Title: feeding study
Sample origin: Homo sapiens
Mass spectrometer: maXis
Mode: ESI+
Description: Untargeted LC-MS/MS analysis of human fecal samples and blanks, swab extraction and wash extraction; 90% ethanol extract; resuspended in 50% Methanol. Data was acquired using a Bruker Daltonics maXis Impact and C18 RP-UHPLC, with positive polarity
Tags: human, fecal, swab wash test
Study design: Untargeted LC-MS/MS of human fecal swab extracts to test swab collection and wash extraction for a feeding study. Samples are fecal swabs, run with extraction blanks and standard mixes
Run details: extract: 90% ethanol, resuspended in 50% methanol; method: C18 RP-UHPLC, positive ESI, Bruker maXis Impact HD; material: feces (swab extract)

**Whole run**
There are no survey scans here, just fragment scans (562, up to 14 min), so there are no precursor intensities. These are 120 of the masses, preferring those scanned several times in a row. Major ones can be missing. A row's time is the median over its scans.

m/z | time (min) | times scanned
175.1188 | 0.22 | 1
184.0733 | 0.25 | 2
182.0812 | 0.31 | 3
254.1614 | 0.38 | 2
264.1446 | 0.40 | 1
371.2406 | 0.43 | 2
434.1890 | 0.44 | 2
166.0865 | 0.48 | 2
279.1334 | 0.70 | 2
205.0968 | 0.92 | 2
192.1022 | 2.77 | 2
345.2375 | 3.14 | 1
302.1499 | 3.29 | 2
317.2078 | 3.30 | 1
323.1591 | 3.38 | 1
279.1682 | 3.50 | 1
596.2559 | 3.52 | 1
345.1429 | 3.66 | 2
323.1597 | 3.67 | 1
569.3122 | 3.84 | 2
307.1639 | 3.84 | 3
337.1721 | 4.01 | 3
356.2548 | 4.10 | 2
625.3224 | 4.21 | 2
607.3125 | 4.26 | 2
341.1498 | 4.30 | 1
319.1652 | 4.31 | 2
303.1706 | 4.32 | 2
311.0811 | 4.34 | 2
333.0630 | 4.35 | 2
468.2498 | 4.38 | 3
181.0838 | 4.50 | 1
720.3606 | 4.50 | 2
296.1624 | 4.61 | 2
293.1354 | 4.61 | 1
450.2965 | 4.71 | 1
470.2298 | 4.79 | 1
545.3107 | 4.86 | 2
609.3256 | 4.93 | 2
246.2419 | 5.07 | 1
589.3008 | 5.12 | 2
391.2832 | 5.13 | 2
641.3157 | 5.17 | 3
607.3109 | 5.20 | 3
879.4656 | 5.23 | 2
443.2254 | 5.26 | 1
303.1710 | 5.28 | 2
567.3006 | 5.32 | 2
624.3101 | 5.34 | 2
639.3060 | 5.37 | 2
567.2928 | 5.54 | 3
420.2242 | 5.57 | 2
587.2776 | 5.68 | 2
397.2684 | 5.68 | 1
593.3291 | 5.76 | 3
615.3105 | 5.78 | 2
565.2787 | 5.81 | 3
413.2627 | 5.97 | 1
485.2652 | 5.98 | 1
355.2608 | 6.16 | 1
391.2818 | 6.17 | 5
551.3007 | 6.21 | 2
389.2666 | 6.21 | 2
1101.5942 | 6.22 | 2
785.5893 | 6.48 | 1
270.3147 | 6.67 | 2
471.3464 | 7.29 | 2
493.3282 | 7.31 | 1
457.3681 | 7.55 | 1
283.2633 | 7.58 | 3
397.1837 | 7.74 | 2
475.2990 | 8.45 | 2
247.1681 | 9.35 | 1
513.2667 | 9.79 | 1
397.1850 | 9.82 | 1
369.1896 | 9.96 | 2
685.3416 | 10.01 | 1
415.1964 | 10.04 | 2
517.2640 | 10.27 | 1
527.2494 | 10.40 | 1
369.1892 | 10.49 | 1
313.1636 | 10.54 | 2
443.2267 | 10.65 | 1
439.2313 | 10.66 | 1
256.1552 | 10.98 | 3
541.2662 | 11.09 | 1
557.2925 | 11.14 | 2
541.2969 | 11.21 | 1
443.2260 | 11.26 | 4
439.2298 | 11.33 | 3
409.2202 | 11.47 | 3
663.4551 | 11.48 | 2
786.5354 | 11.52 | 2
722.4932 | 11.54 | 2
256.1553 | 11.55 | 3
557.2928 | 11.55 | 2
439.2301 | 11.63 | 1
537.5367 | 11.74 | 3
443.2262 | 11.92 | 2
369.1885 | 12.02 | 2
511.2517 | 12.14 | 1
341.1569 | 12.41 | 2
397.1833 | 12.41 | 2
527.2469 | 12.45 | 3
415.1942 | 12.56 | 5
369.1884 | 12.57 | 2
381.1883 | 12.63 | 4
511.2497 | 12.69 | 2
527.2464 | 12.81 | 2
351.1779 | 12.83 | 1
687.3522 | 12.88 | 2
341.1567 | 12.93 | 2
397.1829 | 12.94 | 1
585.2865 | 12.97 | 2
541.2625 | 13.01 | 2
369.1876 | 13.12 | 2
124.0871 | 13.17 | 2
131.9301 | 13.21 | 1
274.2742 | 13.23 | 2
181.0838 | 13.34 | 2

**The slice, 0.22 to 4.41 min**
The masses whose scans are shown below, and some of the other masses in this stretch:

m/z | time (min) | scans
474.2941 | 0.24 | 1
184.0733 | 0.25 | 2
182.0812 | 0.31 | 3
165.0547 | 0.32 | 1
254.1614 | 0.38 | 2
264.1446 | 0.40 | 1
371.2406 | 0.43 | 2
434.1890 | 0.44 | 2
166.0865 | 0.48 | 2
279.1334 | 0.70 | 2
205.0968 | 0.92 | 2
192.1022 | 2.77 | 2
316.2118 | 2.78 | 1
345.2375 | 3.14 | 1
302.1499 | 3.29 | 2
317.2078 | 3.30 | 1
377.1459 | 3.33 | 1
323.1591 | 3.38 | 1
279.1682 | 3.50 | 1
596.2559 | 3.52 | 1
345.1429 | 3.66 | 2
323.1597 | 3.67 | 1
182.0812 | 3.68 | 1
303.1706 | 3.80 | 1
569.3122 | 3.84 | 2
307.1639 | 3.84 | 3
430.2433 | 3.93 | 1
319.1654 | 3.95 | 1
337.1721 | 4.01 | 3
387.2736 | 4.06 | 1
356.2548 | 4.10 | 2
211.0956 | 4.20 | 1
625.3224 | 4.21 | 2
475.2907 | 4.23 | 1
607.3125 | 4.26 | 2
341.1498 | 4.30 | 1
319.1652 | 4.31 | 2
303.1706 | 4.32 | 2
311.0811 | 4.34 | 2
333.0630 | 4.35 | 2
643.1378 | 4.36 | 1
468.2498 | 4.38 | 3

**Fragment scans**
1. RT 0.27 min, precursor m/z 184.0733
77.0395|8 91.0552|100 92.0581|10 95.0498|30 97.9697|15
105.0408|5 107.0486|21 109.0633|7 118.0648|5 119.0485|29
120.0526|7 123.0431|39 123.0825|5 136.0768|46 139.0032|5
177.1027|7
Tentative composition C7H15KNO2+. Another ion of the same compound would help confirm this. Confidence 0.60.
Annotated peaks:
  109.0633 C7H9O+
  95.0498 C6H7O+
  91.0552 C7H7+
  77.0395 C6H5+

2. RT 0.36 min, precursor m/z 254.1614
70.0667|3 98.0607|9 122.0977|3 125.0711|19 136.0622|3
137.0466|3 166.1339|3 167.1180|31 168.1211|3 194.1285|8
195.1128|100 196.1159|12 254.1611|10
[M+H]+ of C11H19N5O2; a weak lead is Verpacamide A, NC(N)=NCCCC1NC(=O)C2CCCN2C1=O or something close to it. Confidence 0.58. Class: Carboxylic acids and derivatives.
Annotated peaks:
  254.1611 C11H20N5O2+ precursor
  194.1285 C10H16N3O+ loss of CH4N2O
  167.1180 C9H15N2O+ loss of C2H5N3O
  125.0711 C6H9N2O+
  98.0607 C5H8NO+

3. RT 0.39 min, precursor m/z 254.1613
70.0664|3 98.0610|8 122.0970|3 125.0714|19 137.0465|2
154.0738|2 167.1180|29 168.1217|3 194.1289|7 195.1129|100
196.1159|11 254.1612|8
[M+H]+ of C11H19N5O2; a weak lead is Verpacamide A, NC(N)=NCCCC1NC(=O)C2CCCN2C1=O or something close to it. Confidence 0.58. Class: Carboxylic acids and derivatives.
Annotated peaks:
  254.1612 C11H20N5O2+ precursor
  194.1289 C10H16N3O+ loss of CH4N2O
  167.1180 C9H15N2O+ loss of C2H5N3O
  125.0714 C6H9N2O+
  98.0610 C5H8NO+

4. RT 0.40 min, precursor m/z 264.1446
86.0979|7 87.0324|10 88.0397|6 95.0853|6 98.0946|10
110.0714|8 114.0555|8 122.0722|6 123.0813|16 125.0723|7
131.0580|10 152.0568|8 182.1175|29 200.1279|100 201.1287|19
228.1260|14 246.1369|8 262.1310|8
Likely formula C11H21NO6 ([M+H]+, ion C11H22NO6+). Confidence 0.94. Class: Carboxylic acids and derivatives.
Annotated peaks:
  200.1279 C10H18NO3+ loss of CH2O2 + H2O
  182.1175 C10H16NO2+
  152.0568 C4H10NO5+
  114.0555 C5H8NO2+
  98.0946 C6H12N+
  95.0853 C7H11+
  88.0397 C3H6NO2+
  86.0979 C5H12N+
Possible structures for C11H21NO6 [M+H]+ (probability):
  19% CC(C)CC(NCC(=O)C(O)C(O)CO)C(=O)O
  16% CC(C)CC(NCC1(O)OCC(O)C1O)C(=O)O (in silico)
  65% none of these

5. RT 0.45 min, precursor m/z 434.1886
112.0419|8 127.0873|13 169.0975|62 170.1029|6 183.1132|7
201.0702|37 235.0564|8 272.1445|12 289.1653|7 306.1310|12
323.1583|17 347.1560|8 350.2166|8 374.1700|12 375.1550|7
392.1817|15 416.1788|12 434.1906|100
Likely formula C17H31N5O4S2 ([M+H]+, ion C17H32N5O4S2+). This scan alone may not settle the call. Confidence 0.81.
Annotated peaks:
  434.1906 C17H32N5O4S2+ precursor
  416.1788 C17H30N5O3S2+ loss of H2O
  392.1817 C15H30N5O3S2+ loss of C2H2O
  375.1550 C15H27N4O3S2+ loss of C2H5NO
  374.1700 C15H28N5O2S2+ loss of C2H4O2
  350.2166 C17H28N5O3+
  323.1583 C12H27N4O2S2+
  306.1310 C12H24N3O2S2+
  272.1445 C12H22N3O2S+
  183.1132 C9H15N2O2+
  169.0975 C8H13N2O2+
  127.0873 C6H11N2O+

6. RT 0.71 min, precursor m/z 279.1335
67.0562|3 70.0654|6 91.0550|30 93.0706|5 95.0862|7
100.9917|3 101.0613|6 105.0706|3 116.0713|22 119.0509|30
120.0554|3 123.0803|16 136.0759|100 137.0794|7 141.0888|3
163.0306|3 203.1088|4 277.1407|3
[M+H]+ of C14H18N2O4; a weak lead is tyrosyl-proline, NC(Cc1ccc(O)cc1)C(=O)N1CCCC1C(=O)O or something close to it. Confidence 0.59.
Annotated peaks:
  136.0759 C8H10NO+
  119.0509 C8H7O+
  116.0713 C5H10NO2+
  101.0613 C5H9O2+
  95.0862 C7H11+
  93.0706 C7H9+
  91.0550 C7H7+
  70.0654 C4H8N+

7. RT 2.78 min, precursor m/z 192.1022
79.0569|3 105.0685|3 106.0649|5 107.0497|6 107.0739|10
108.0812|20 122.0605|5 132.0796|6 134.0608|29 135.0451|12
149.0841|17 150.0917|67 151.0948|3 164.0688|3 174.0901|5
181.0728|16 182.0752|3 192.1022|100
Composition C11H14NO2+; not identified further. Confidence 1.00. Class: Pyridines and derivatives.
Annotated peaks:
  192.1022 C11H14NO2+ precursor
  174.0901 C11H12NO+ loss of H2O
  164.0688 C9H10NO2+ loss of C2H4
  150.0917 C9H12NO+ loss of C2H2O
  135.0451 C8H7O2+ loss of C3H7N
  134.0608 C8H8NO+ loss of C3H6O
  132.0796 C9H10N+ loss of C2H4O2
  122.0605 C7H8NO+ loss of C4H6O
  108.0812 C7H10N+ loss of C4H4O2
  107.0497 C7H7O+ loss of C4H7NO
  106.0649 C7H8N+ loss of C4H6O2
  105.0685 C8H9+ loss of C3H5NO2

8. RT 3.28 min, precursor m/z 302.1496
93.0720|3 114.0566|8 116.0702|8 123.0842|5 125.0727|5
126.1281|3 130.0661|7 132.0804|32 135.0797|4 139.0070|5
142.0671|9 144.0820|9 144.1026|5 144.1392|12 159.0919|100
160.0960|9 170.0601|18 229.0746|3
Likely trp-pro, NC(Cc1c[nH]c2ccccc12)C(=O)N1CCCC1C(=O)O or a close isomer (C16H19N3O3, [M+H]+). Confidence 0.83. Class: Carboxylic acids and derivatives.
Annotated peaks:
  170.0601 C11H8NO+
  159.0919 C10H11N2+
  144.1026 C7H14NO2+
  144.0820 C10H10N+
  132.0804 C9H10N+
  130.0661 C9H8N+
  125.0727 C6H9N2O+
  116.0702 C5H10NO2+
  114.0566 C5H8NO2+

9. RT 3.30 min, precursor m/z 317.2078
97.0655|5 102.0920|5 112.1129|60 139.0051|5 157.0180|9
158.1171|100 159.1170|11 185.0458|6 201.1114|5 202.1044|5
Likely formula C15H28N2O5 ([M+H]+, ion C15H29N2O5+). Confidence 0.96. Class: Carboxylic acids and derivatives.
Annotated peaks:
  201.1114 C10H17O4+
  159.1170 C12H15+
  158.1171 C8H16NO2+
  112.1129 C7H14N+
  102.0920 C5H12NO+
  97.0655 C6H9O+
Possible structures for C15H28N2O5 [M+H]+ (probability):
  9% CC(C)CC(NC(=O)C(C)NC(CC(C)C)C(=O)O)C(=O)O (in silico)
  4% CCC(C)C(NC(=O)C(C)NC(CC(C)C)C(=O)O)C(=O)O (in silico)
  87% none of these

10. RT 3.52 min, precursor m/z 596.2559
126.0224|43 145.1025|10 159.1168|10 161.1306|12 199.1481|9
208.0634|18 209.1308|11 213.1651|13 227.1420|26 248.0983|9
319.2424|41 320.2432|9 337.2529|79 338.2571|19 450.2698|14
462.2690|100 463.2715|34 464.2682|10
[M+H]+ of C26H45NO10S2; a weak lead is 3-Sulfocholyltaurine, CC(CCC(=O)NCCS(=O)(=O)O)C1CCC2C3C(O)CC4CC(OS(=O)(=O)O)CCC4(C)C3CC(O)C12C or something close to it. Confidence 0.52. Class: Steroids and steroid derivatives.
Annotated peaks:
  227.1420 C16H19O+
  209.1308 C16H17+
  208.0634 C7H14NO4S+
  199.1481 C15H19+
  161.1306 C12H17+
  159.1168 C12H15+
  126.0224 C2H8NO3S+
Possible structures for C26H45NO10S2 [M+H]+ (probability):
  40% 3-Sulfocholyltaurine, CC(CCC(=O)NCCS(=O)(=O)O)C1CCC2C3C(O)CC4CC(OS(=O)(=O)O)CCC4(C)C3CC(O)C12C
  13% CC(CCC(=O)NCCS(=O)(=O)O)C1CCC2C3C(OS(=O)(=O)O)CC4CC(O)CCC4(C)C3CC(O)C12C
  6% CC(CCC(=O)NCCS(=O)(=O)O)C1CCC2C3C(OS(=O)(=O)O)C(O)C4CC(O)CCC4(C)C3CCC12C
  41% none of these

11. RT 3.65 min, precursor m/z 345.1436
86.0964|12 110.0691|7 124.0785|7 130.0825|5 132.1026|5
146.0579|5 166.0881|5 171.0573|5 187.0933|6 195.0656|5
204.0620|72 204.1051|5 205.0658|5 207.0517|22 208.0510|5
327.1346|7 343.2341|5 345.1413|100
Neutral losses: H2O to 327.1346. Fragments with one fitting formula: 86.0964 C5H12N+. Possible markers: 86.0964 (leucine or isoleucine immonium). No confident formula. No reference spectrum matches.

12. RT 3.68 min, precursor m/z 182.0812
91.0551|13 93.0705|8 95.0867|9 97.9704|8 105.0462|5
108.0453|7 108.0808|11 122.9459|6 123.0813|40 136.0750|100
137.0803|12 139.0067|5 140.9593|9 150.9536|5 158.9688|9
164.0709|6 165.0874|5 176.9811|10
Likely formula C9H11NO3 ([M+H]+, ion C9H12NO3+). Confidence 0.88.
Annotated peaks:
  164.0709 C9H10NO2+ loss of H2O
  136.0750 C8H10NO+ loss of CH2O2
  108.0808 C7H10N+ loss of C2H2O3
  108.0453 C6H6NO+ loss of C3H6O2
  95.0867 C7H11+ loss of C2HNO3
  93.0705 C7H9+ loss of C2H3NO3
  91.0551 C7H7+ loss of C2H5NO3

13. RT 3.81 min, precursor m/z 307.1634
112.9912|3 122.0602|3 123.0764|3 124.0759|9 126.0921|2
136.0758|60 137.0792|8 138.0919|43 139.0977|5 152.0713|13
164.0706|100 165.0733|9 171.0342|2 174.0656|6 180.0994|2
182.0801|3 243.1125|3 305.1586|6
Composition C16H23N2O4+; not identified further. This scan alone may not settle the call. Confidence 0.97.
Annotated peaks:
  164.0706 C9H10NO2+
  152.0713 C8H10NO2+
  138.0919 C8H12NO+
  136.0758 C8H10NO+
  124.0759 C7H10NO+

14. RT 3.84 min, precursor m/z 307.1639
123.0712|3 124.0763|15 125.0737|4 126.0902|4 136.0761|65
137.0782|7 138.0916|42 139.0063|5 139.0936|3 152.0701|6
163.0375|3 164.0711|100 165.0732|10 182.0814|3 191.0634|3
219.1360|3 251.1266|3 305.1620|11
Composition C16H23N2O4+; not identified further. Confidence 0.99.
Annotated peaks:
  164.0711 C9H10NO2+
  152.0701 C8H10NO2+
  138.0916 C8H12NO+
  136.0761 C8H10NO+
  124.0763 C7H10NO+

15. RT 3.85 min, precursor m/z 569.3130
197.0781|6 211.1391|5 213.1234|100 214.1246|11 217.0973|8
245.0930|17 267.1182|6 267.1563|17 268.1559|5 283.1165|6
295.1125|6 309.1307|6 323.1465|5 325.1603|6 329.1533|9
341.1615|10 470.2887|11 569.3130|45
Likely dodecaethylene glycol, OCCOCCOCCOCCOCCOCCOCCOCCOCCOCCOCCOCCO (C24H50O13, [M+Na]+). Another ion of the same compound would help confirm this. Confidence 0.71.

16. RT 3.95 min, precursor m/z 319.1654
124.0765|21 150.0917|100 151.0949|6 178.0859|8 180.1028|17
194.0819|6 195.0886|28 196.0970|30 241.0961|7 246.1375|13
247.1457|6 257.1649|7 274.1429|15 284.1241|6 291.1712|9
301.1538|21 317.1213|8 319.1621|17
Composition C17H23N2O4+; not identified further. Confidence 0.97.
Annotated peaks:
  319.1621 C17H23N2O4+ precursor
  301.1538 C17H21N2O3+ loss of H2O
  291.1712 C16H23N2O3+ loss of CO
  274.1429 C16H20NO3+ loss of CH3NO
  257.1649 C16H21N2O+ loss of CH2O3
  247.1457 C14H19N2O2+ loss of C3H4O2
  241.0961 C14H13N2O2+
  196.0970 C10H14NO3+
  194.0819 C10H12NO3+
  180.1028 C10H14NO2+
  178.0859 C10H12NO2+
  150.0917 C9H12NO+
  124.0765 C7H10NO+

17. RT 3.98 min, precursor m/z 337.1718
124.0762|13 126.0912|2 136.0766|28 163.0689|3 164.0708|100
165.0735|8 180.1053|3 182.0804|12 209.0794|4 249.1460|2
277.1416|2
Tentative composition C17H25N2O5+. Confidence 0.54.
Annotated peaks:
  182.0804 C9H12NO3+
  164.0708 C9H10NO2+
  136.0766 C8H10NO+
  124.0762 C7H10NO+

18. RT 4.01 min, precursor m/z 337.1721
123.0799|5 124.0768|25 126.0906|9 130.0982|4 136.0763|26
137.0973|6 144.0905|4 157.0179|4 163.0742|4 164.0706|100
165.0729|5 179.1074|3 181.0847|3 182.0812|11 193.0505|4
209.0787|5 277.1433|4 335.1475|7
Tentative composition C17H25N2O5+. Confidence 0.54.
Annotated peaks:
  277.1433 C16H21O4+ loss of CH4N2O
  193.0505 C10H9O4+
  182.0812 C9H12NO3+
  164.0706 C9H10NO2+
  137.0973 C9H13O+
  136.0763 C8H10NO+
  126.0906 C7H12NO+
  124.0768 C7H10NO+

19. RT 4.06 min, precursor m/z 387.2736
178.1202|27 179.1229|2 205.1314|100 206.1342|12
Composition C20H36N4NaO2+; not identified further. Confidence 0.98.
Annotated peaks:
  178.1202 C9H17NNaO+

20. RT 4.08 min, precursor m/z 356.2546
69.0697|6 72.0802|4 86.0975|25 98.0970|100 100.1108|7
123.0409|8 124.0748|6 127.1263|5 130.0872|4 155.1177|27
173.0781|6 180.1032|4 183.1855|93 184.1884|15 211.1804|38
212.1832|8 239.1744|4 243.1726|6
Tentative composition C18H34N3O4+. Confidence 0.70.
Annotated peaks:
  239.1744 C13H23N2O2+
  211.1804 C12H23N2O+
  183.1855 C11H23N2+
  180.1032 C10H14NO2+
  155.1177 C8H15N2O+
  130.0872 C6H12NO2+
  124.0748 C7H10NO+
  100.1108 C6H14N+
  98.0970 C6H12N+
  86.0975 C5H12N+
  69.0697 C5H9+

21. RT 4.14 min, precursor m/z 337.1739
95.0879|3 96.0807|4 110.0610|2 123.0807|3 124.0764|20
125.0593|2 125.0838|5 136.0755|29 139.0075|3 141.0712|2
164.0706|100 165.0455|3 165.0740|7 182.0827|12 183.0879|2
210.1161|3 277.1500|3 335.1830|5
Tentative composition C17H25N2O5+. Confidence 0.54.
Annotated peaks:
  182.0827 C9H12NO3+
  164.0706 C9H10NO2+
  136.0755 C8H10NO+
  124.0764 C7H10NO+

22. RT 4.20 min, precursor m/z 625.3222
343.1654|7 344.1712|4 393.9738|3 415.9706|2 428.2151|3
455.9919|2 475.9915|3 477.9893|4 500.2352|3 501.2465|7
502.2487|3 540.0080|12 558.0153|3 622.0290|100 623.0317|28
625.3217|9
Tentative composition C33H45N4O8+. Another ion of the same compound would help confirm this. Some main peaks are unassigned, so the spectrum may be mixed.

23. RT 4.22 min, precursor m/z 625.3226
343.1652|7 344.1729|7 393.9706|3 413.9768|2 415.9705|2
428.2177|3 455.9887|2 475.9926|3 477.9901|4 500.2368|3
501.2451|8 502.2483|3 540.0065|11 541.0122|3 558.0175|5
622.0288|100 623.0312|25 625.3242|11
Tentative composition C33H45N4O8+. Another ion of the same compound would help confirm this. Some main peaks are unassigned, so the spectrum may be mixed.

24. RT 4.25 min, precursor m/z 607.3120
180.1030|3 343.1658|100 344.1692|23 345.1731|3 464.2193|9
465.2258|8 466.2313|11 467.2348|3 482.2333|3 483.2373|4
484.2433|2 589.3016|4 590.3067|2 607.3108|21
Likely formula C33H42N4O7 ([M+H]+, ion C33H43N4O7+). Confidence 0.84. Class: Tetrapyrroles and derivatives.
Annotated peaks:
  607.3108 C33H43N4O7+ precursor
  589.3016 C33H41N4O6+ loss of H2O
  483.2373 C28H35O7+
  466.2313 C26H32N3O5+
  465.2258 C28H33O6+

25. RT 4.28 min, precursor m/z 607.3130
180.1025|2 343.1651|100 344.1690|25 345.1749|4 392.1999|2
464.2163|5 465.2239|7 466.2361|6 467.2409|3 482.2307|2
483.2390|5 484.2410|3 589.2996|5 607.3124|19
Likely formula C33H42N4O7 ([M+H]+, ion C33H43N4O7+). Confidence 0.79. Class: Tetrapyrroles and derivatives. This scan alone may not settle the call.
Annotated peaks:
  607.3124 C33H43N4O7+ precursor
  589.2996 C33H41N4O6+ loss of H2O
  483.2390 C28H35O7+
  465.2239 C28H33O6+

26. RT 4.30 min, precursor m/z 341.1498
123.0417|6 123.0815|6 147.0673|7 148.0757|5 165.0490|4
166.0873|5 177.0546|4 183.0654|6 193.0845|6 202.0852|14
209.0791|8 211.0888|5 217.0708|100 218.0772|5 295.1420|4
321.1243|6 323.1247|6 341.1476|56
Likely formula C17H22N2O4 ([M+Na]+, ion C17H22N2NaO4+). Another ion of the same compound would help confirm this. Confidence 0.77.
Annotated peaks:
  341.1476 C17H22N2NaO4+ precursor
  218.0772 C10H13NNaO3+
  211.0888 C13H11N2O+
  177.0546 C10H9O3+
  166.0873 C9H12NO2+
  148.0757 C9H10NO+

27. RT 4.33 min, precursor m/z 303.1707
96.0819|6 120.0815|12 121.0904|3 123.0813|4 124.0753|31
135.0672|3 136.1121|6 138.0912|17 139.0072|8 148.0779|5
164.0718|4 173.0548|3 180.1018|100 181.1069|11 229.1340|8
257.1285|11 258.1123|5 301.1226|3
Tentative composition C17H23N2O3+. Confidence 0.53.
Annotated peaks:
  258.1123 C15H16NO3+ loss of C2H7N
  257.1285 C15H17N2O2+ loss of C2H6O
  229.1340 C14H17N2O+ loss of C3H6O2
  180.1018 C10H14NO2+
  164.0718 C9H10NO2+
  138.0912 C8H12NO+
  136.1121 C9H14N+
  124.0753 C7H10NO+
  120.0815 C8H10N+
  96.0819 C6H10N+

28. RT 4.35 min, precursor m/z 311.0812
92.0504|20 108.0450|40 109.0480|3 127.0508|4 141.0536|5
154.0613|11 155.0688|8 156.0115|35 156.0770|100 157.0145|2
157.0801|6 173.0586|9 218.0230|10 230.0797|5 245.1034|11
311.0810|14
Likely Sulfadimethoxine, COc1cc(NS(=O)(=O)c2ccc(N)cc2)nc(OC)n1 (C12H14N4O4S, [M+H]+). Confidence 0.79. Class: Benzene and substituted derivatives.
Annotated peaks:
  311.0810 C12H15N4O4S+ precursor
  245.1034 C12H13N4O2+ loss of H2O2S
  218.0230 C6H8N3O4S+ (piece *S(=O)(=O)Nc1cc(OC)nc(OC)n1)
  156.0770 C6H10N3O2+ (piece *Nc1cc(OC)nc(OC)n1)
  156.0115 C6H6NO2S+ (piece *S(=O)(=O)c1ccc(N)cc1)
  154.0613 C6H8N3O2+ (piece *Nc1cc(OC)nc(OC)n1)
  141.0536 C7H9O3+
  108.0450 C6H6NO+
  92.0504 C6H6N+ (piece *c1ccc(N)cc1)
Possible structures for C12H14N4O4S [M+H]+ (probability):
  79% Sulfadimethoxine, COc1cc(NS(=O)(=O)c2ccc(N)cc2)nc(OC)n1
  9% sulphamoprine, COc1cc(OC)nc(NS(=O)(=O)c2ccc(N)cc2)n1
  5% Sulfadoxine, COc1ncnc(NS(=O)(=O)c2ccc(N)cc2)c1OC
  7% none of these

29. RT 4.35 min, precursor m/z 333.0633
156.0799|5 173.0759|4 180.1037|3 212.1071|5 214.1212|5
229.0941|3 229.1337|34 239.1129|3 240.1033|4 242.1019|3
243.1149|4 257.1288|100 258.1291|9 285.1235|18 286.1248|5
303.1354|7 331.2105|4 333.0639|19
Appears at about the same time as scan 28, and together they fit one molecule, C12H14N4O4S, as [M+H]+ there and [M+Na]+ here. The ion is then C12H14N4NaO4S+.

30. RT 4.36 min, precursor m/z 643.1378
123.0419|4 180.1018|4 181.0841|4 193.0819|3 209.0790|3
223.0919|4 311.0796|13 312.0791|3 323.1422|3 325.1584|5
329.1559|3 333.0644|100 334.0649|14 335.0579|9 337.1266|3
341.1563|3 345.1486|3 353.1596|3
Comes out with scan 28, and the two masses fit one molecule, C12H14N4O4S, as [M+H]+ there and [2M+Na]+ here. So this ion is probably C24H28N8NaO8S2+.

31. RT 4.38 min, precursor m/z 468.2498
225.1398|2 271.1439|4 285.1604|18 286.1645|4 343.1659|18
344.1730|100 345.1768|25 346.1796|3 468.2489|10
Tentative formulas, best first: C26H34N3O5+ 0.28. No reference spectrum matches.

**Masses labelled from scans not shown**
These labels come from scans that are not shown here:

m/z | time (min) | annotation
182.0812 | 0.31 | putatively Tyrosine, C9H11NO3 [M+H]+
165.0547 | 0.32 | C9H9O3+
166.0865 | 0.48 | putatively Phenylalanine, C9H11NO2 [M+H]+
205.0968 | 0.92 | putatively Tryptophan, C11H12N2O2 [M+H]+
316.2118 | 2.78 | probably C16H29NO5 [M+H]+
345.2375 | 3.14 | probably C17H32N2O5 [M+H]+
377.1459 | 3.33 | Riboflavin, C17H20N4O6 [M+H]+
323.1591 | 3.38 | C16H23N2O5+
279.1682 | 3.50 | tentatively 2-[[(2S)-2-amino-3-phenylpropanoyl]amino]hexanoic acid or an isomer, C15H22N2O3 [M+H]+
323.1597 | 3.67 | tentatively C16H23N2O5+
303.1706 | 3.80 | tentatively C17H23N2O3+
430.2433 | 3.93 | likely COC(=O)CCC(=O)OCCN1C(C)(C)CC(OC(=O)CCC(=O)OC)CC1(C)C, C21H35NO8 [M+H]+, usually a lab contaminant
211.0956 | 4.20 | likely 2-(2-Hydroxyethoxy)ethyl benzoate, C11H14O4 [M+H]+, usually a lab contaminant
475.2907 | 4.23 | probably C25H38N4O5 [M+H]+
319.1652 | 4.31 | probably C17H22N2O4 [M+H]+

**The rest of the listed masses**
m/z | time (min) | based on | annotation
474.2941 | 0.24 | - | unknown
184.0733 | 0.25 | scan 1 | tentatively C7H15KNO2+
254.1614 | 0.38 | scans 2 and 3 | tentatively Verpacamide A or an isomer, C11H19N5O2 [M+H]+
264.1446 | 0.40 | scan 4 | probably C11H21NO6 [M+H]+
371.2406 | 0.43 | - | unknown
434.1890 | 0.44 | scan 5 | probably C17H31N5O4S2 [M+H]+
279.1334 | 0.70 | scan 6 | tentatively tyrosyl-proline or an isomer, C14H18N2O4 [M+H]+
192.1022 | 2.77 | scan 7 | C11H14NO2+
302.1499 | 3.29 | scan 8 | likely trp-pro or an isomer, C16H19N3O3 [M+H]+
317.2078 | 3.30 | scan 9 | probably C15H28N2O5 [M+H]+
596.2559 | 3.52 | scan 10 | tentatively 3-Sulfocholyltaurine or an isomer, C26H45NO10S2 [M+H]+
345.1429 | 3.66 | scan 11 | unknown
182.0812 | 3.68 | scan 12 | probably C9H11NO3 [M+H]+
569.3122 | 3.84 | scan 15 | likely dodecaethylene glycol, C24H50O13 [M+Na]+, usually a lab contaminant
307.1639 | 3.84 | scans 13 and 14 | probably C16H23N2O4+
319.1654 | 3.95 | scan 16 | C17H23N2O4+
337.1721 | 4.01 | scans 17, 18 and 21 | tentatively C17H25N2O5+
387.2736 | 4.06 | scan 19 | C20H36N4NaO2+
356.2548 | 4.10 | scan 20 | tentatively C18H34N3O4+
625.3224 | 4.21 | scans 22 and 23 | tentatively C33H45N4O8+ (the spectrum may be mixed)
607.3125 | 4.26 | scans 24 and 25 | probably C33H42N4O7 [M+H]+
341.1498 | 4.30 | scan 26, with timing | probably [M+Na]+ of the molecule that gives 319.1652 (C17H22N2O4)
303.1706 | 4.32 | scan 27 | tentatively C17H23N2O3+
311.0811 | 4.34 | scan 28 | likely Sulfadimethoxine, C12H14N4O4S [M+H]+, often an added standard
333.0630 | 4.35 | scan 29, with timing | probably [M+Na]+ of the molecule that gives 311.0811 (likely Sulfadimethoxine), often an added standard
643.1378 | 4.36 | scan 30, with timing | probably [2M+Na]+ of the molecule that gives 311.0811 (likely Sulfadimethoxine), often an added standard
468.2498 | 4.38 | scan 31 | unknown

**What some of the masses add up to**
- At 4.31 min, 2 masses probably come from one molecule, C17H22N2O4: 319.1652 [M+H]+ and 341.1498 [M+Na]+.
- At 4.34 min, 3 masses probably come from one molecule, likely Sulfadimethoxine (C12H14N4O4S), often an added standard: 311.0811 [M+H]+, 333.0630 [M+Na]+ and 643.1378 [2M+Na]+.